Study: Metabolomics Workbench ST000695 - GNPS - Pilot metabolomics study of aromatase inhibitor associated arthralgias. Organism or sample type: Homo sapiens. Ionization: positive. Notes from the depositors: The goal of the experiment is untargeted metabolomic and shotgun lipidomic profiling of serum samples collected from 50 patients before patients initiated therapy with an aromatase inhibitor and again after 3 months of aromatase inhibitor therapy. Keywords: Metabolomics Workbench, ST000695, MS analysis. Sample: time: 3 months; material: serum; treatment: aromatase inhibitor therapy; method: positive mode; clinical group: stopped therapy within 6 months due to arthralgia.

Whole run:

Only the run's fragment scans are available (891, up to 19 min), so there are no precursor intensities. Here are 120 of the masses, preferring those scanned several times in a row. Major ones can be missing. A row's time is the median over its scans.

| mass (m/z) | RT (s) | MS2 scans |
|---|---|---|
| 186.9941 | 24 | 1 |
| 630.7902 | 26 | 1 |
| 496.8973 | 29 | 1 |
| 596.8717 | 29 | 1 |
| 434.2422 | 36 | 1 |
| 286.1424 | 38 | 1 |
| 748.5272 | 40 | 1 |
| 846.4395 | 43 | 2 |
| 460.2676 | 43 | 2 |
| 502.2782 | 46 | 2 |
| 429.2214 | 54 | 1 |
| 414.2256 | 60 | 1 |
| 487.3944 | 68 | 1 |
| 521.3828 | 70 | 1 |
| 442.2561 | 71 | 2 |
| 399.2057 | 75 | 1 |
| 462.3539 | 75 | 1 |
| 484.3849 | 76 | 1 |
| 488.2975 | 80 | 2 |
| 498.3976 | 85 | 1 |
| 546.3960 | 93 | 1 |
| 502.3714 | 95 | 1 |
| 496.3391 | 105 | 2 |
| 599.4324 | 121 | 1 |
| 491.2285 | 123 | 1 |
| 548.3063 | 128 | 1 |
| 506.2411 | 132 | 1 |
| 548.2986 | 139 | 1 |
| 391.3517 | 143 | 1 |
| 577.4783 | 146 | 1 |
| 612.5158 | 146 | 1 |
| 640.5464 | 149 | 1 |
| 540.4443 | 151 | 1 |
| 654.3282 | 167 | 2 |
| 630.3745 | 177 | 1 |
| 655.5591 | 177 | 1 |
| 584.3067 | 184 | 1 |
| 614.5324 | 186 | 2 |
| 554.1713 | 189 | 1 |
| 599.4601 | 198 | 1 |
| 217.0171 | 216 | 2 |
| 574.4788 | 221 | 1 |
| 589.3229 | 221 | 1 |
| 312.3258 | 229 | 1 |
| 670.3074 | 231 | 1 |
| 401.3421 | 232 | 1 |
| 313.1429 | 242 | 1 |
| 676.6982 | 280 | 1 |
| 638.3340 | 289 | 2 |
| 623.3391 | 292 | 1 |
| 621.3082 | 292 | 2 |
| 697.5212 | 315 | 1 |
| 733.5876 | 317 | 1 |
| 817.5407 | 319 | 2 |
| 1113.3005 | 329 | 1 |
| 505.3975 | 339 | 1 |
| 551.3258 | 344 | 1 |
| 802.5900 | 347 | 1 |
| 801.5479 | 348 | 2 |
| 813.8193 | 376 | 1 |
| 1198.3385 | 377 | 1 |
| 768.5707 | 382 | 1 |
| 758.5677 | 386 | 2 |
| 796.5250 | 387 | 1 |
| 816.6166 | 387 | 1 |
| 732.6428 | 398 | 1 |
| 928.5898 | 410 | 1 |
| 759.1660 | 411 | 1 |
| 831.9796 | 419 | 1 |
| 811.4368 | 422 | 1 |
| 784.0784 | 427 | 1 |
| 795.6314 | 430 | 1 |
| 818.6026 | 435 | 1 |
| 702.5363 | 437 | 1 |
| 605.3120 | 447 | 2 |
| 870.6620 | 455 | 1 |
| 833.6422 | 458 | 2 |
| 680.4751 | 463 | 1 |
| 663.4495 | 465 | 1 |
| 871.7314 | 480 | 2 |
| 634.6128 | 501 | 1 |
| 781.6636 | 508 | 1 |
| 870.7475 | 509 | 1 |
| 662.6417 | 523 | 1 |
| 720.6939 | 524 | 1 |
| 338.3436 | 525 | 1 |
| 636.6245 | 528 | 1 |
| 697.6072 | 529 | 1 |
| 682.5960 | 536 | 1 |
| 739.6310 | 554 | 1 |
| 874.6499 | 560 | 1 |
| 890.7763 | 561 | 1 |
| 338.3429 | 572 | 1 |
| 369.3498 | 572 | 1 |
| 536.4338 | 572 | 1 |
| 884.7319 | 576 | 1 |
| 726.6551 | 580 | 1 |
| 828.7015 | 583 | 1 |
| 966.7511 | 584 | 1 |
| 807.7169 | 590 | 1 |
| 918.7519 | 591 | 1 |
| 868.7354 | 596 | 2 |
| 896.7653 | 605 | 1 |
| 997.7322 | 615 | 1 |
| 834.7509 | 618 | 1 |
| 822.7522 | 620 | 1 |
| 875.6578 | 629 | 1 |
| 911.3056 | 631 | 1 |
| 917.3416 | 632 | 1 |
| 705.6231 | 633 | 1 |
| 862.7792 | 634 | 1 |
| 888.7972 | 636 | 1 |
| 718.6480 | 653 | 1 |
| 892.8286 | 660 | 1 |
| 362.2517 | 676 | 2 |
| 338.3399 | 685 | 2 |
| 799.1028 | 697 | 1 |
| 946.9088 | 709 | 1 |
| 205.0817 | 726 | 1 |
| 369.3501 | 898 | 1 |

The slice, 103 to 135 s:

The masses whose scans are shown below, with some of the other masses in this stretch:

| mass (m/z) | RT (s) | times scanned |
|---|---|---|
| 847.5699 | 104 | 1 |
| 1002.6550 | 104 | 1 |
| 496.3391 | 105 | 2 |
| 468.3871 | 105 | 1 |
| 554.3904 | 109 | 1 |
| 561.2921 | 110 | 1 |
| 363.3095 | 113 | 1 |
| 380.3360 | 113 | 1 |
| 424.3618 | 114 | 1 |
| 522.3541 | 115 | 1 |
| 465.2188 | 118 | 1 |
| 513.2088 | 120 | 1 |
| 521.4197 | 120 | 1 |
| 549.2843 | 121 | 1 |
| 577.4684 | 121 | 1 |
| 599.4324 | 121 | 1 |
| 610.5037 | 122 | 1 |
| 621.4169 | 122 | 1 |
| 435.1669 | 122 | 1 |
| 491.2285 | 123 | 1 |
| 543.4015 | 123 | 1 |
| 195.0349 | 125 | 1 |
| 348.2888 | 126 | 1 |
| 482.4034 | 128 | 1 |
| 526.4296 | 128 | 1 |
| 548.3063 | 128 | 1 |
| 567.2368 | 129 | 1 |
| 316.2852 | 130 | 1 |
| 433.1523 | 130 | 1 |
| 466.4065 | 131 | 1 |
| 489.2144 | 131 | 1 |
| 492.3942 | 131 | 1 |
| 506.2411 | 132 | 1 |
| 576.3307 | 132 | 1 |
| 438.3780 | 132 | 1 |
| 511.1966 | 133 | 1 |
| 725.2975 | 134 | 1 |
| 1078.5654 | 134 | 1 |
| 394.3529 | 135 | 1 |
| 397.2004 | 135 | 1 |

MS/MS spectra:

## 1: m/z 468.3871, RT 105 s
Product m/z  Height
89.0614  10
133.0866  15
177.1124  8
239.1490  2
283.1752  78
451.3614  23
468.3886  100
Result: C24H54NO7+; most likely C24H50O7 as [M+NH4]+. No structure assigned. Confidence 0.98. Likely class: Organooxygen compounds.
Possible structures for C24H50O7 [M+NH4]+ (probability):
Hexaethylene glycol monododecyl ether, CCCCCCCCCCCCOCCOCCOCCOCCOCCOCCO, p=45%
CCCCCCCCCCC(C)OCCOCCOCCOCCOCCOCCO (in silico), p=4%
CCCCCCCC(CCCC)OCCOCCOCCOCCOCCOCCO, p=3%
not listed, p=48%
Peak assignments:
m/z 283.1752 C12H27O7+
m/z 451.3614 C24H51O7+ (NH3 lost)
m/z 468.3886 precursor

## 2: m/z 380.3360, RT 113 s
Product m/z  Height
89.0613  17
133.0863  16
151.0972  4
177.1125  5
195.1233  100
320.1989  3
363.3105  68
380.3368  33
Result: [M+NH4]+ of C20H42O5; probably 3,6,9,12-Tetraoxatetracosan-1-ol, CCCCCCCCCCCCOCCOCCOCCOCCO or a near isomer. Confidence 0.79. Likely class: Organooxygen compounds.
Peak assignments:
m/z 195.1233 C8H19O5+
m/z 363.3105 C20H43O5+ (NH3 lost)
m/z 380.3368 precursor

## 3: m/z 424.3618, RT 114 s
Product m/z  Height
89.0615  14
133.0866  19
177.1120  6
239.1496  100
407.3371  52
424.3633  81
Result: [M+NH4]+ of C22H46O6; probably Laureth-5, CCCCCCCCCCCCOCCOCCOCCOCCOCCO or a near isomer. Confidence 0.78. Likely class: Organooxygen compounds.
Peak assignments:
m/z 239.1496 C10H23O6+
m/z 407.3371 C22H47O6+ (NH3 lost)
m/z 424.3633 precursor

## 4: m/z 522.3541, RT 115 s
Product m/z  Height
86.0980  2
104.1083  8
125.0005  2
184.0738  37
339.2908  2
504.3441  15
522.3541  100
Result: Fragments are those of a lysophosphatidylcholine. Mass fits LPC 18:1, C26H52NO7P, as [M+H]+. Double-bond position and branching are not determined.
Peak assignments:
m/z 104.1083 C5H14NO+
m/z 125.0005 C2H6O4P+
m/z 184.0738 C5H15NO4P+
m/z 339.2908 C21H39O3+
m/z 504.3441 C26H51NO6P+ (H2O lost)
m/z 522.3541 precursor

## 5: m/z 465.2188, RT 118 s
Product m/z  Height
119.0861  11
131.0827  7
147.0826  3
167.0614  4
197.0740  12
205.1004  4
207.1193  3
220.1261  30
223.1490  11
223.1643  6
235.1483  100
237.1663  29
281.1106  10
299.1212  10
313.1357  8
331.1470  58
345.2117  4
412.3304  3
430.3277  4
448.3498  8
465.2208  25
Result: By mass alone: 119.0861 C9H11+. Candidate ion formulas, none certain: C27H33N2O3S+ 0.43. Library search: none.

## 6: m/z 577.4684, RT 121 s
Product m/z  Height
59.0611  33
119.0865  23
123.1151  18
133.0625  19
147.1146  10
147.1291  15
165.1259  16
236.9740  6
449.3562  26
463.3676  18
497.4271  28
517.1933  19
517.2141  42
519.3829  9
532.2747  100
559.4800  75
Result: By mass alone: 119.0865 C9H11+, 59.0611 C2H7N2+. No confident formula. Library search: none.

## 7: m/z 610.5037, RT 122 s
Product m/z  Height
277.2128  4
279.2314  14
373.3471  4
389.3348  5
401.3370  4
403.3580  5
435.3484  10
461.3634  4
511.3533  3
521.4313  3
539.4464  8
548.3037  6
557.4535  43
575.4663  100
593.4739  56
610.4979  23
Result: C36H68NO6+; most likely C36H64O6 as [M+NH4]+. No structure assigned. Confidence 0.98.
Peak assignments:
m/z 279.2314 C18H31O2+
m/z 403.3580 C27H47O2+
m/z 435.3484 C27H47O4+
m/z 539.4464 C36H59O3+
m/z 557.4535 C36H61O4+ (2 H2O + NH3 lost)
m/z 575.4663 C36H63O5+ (H2O + NH3 lost)
m/z 610.4979 precursor

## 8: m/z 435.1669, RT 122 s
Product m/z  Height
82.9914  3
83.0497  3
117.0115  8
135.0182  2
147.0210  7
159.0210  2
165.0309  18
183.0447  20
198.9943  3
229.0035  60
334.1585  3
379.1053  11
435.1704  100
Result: C19H33O7P2+; most likely C19H32O7P2 as [M+H]+. No structure assigned. Confidence 0.94. Likely class: Benzene and substituted derivatives.
Possible structures for C19H32O7P2 [M+H]+ (probability):
CC(C)(C)c1ccc(OP2OCC(CO)(COP(O)O)CO2)c(C(C)(C)C)c1 (in silico), p=20%
not listed, p=80%
Peak assignments:
m/z 83.0497 C5H7O+
m/z 147.0210 C5H8O3P+
m/z 165.0309 C5H10O4P+
m/z 183.0447 C12H7O2+
m/z 229.0035 C5H11O6P2+
m/z 379.1053 C15H25O7P2+ (C4H8 lost)
m/z 435.1704 precursor

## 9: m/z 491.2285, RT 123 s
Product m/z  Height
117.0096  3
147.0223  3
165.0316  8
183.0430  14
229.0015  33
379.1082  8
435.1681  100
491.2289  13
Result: Best ion formula, uncertain: C23H41O7P2+. Confidence 0.59. Likely class: Benzene and substituted derivatives.
Peak assignments:
m/z 165.0316 C5H10O4P+
m/z 229.0015 C5H11O6P2+
m/z 379.1082 C15H25O7P2+
m/z 435.1681 C19H33O7P2+ (C4H8 lost)
m/z 491.2289 precursor

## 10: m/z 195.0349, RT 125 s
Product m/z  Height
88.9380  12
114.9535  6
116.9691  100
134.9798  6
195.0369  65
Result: Reads as inorganic or metal-containing ion. Confidence 0.80.

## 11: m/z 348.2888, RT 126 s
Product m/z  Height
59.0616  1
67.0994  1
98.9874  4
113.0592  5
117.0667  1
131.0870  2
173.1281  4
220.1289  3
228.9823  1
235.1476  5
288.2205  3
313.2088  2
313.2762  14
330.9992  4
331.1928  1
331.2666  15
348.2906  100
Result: Ion formula C22H38NO2+; adduct and structure open.

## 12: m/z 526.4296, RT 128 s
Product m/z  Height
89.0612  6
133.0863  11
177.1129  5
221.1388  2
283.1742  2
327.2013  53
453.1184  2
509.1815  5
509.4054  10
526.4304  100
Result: C27H60NO8+; most likely C27H56O8 as [M+NH4]+. No structure assigned. Confidence 0.92. Likely class: Organooxygen compounds.
Peak assignments:
m/z 327.2013 C14H31O8+
m/z 509.4054 C27H57O8+ (NH3 lost)
m/z 526.4304 precursor

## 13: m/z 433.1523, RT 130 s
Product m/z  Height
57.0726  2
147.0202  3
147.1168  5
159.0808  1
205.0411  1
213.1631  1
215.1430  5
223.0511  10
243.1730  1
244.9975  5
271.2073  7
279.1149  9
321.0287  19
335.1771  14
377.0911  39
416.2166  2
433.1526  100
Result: Neutral losses: C4H8 to 377.0911, H3PO4 to 335.1771. By mass alone: 147.1168 C11H15+. Candidate ion formulas, none certain: C24H27NaO4P+ 0.09. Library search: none.

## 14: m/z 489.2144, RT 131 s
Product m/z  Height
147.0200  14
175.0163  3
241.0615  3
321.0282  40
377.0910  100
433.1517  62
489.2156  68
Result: Best ion formula, uncertain: C23H39O7P2+. Another ion of the same compound would help confirm this. Confidence 0.79.
Peak assignments:
m/z 147.0200 C5H8O3P+
m/z 321.0282 C11H15O7P2+
m/z 377.0910 C15H23O7P2+
m/z 433.1517 C19H31O7P2+ (C4H8 lost)
m/z 489.2156 precursor

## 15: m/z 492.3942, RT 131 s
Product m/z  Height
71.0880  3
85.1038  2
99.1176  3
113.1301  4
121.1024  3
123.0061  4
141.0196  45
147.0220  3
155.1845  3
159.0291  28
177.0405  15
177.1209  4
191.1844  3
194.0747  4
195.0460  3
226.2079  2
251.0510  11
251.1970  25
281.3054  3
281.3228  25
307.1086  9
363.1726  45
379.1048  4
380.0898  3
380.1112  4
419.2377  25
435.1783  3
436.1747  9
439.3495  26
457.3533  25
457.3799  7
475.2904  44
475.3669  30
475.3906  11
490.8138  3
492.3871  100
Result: By mass alone: 141.0196 C6H5O4+, 121.1024 C9H13+, 99.1176 C7H15+. No confident formula. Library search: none.

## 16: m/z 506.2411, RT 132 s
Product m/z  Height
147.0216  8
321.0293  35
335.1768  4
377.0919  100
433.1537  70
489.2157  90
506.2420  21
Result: C23H42NO7P2+; most likely C23H38O7P2 as [M+NH4]+. No structure assigned. Confidence 0.81.
Possible structures for C23H38O7P2 [M+NH4]+ (probability):
CC(C)(C)c1cc(C(C)(C)C)c(OP2OCC3(CO2)COP(=O)(O)OC3)c(C(C)(C)C)c1 (in silico), p=18%
not listed, p=82%
Peak assignments:
m/z 147.0216 C5H8O3P+
m/z 321.0293 C11H15O7P2+
m/z 377.0919 C15H23O7P2+
m/z 433.1537 C19H31O7P2+ (C4H11N lost)
m/z 489.2157 C23H39O7P2+ (NH3 lost)
m/z 506.2420 precursor

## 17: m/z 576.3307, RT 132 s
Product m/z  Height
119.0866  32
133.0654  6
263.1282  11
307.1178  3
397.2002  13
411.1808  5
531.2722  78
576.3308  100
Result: By mass alone: 119.0866 C9H11+. Candidate ion formulas, none certain: C35H46NO6+ 0.14. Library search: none.

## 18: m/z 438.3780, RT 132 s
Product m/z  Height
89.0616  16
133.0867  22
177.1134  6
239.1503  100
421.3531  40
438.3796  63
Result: C23H52NO6+; most likely C23H48O6 as [M+NH4]+. No structure assigned. Confidence 0.98. Likely class: Organooxygen compounds.
Possible structures for C23H48O6 [M+NH4]+ (probability):
2-[2-[2-[2-(2-tridecoxyethoxy)ethoxy]ethoxy]ethoxy]ethanol, CCCCCCCCCCCCCOCCOCCOCCOCCOCCO, p=20%
CCCCCCCCCCCC(C)OCCOCCOCCOCCOCCO (in silico), p=8%
CC(C)CC(C)CCCC(C)CCOCCOCCOCCOCCOCCO, p=3%
not listed, p=69%
Peak assignments:
m/z 239.1503 C10H23O6+
m/z 421.3531 C23H49O6+ (NH3 lost)
m/z 438.3796 precursor

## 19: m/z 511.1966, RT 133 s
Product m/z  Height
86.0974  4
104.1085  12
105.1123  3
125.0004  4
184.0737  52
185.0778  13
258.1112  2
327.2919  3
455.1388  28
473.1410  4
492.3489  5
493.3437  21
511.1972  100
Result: Comes out with scan 16, and the two masses fit one molecule, C23H38O7P2, as [M+NH4]+ there and [M+Na]+ here. From this scan alone: Neutral losses: C4H8 to 455.1388. By mass alone: 86.0974 C5H12N+. No confident formula. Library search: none.

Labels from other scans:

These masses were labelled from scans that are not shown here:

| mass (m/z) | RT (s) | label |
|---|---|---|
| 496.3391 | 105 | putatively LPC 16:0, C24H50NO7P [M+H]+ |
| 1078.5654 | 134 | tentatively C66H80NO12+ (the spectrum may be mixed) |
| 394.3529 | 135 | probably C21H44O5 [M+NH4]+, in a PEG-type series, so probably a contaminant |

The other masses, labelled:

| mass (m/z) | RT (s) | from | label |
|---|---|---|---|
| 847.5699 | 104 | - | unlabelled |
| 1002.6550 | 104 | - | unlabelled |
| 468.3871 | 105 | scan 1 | probably C24H50O7 [M+NH4]+ |
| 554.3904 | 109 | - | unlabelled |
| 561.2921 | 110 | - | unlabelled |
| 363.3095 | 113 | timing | probably [M+H]+ of the molecule that gives 380.3360 (likely 3,6,9,12-Tetraoxatetracosan-1-ol or an isomer), usually a lab contaminant |
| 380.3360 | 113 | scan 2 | likely 3,6,9,12-Tetraoxatetracosan-1-ol or an isomer, C20H42O5 [M+NH4]+, usually a lab contaminant |
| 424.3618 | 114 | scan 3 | likely Laureth-5 or an isomer, C22H46O6 [M+NH4]+, usually a lab contaminant |
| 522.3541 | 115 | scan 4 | LPC 18:1, C26H52NO7P [M+H]+ |
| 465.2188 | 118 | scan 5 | unlabelled |
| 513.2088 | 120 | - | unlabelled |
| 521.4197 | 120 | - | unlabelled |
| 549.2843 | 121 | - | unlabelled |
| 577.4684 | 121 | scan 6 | unlabelled |
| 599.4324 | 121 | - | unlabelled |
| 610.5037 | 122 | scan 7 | probably C36H64O6 [M+NH4]+ |
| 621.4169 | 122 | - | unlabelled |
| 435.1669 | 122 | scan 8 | probably C19H32O7P2 [M+H]+ |
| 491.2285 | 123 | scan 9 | tentatively C23H41O7P2+ |
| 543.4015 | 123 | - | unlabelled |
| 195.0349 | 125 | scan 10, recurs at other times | probably an inorganic or metal-containing ion (perhaps background, or a peak's tail) |
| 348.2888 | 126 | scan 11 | probably C22H38NO2+ |
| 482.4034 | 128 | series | likely a PEG-type polymer or detergent, in a series 44.026 Da apart in neutral mass |
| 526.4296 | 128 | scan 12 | probably C27H56O8 [M+NH4]+, in a PEG-type series, so probably a contaminant |
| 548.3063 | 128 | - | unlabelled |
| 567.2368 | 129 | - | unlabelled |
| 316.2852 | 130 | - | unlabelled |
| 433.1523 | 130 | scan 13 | unlabelled |
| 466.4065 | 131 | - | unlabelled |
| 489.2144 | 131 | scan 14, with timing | probably [M+H]+ of the molecule that gives 506.2411 (C23H38O7P2) |
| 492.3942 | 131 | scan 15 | unlabelled |
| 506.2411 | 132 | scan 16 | probably C23H38O7P2 [M+NH4]+ |
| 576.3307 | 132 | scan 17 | unlabelled |
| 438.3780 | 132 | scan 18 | probably C23H48O6 [M+NH4]+, in a PEG-type series, so probably a contaminant |
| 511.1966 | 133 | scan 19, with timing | probably [M+Na]+ of the molecule that gives 506.2411 (C23H38O7P2) |
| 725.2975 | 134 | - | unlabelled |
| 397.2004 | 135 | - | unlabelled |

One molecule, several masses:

- At 113 s, 2 masses probably come from one molecule, likely 3,6,9,12-Tetraoxatetracosan-1-ol or an isomer (C20H42O5), usually a lab contaminant: 380.3360 [M+NH4]+ and 363.3095 [M+H]+.
- At 132 s, 3 masses probably come from one molecule, C23H38O7P2: 506.2411 [M+NH4]+, 489.2144 [M+H]+ and 511.1966 [M+Na]+.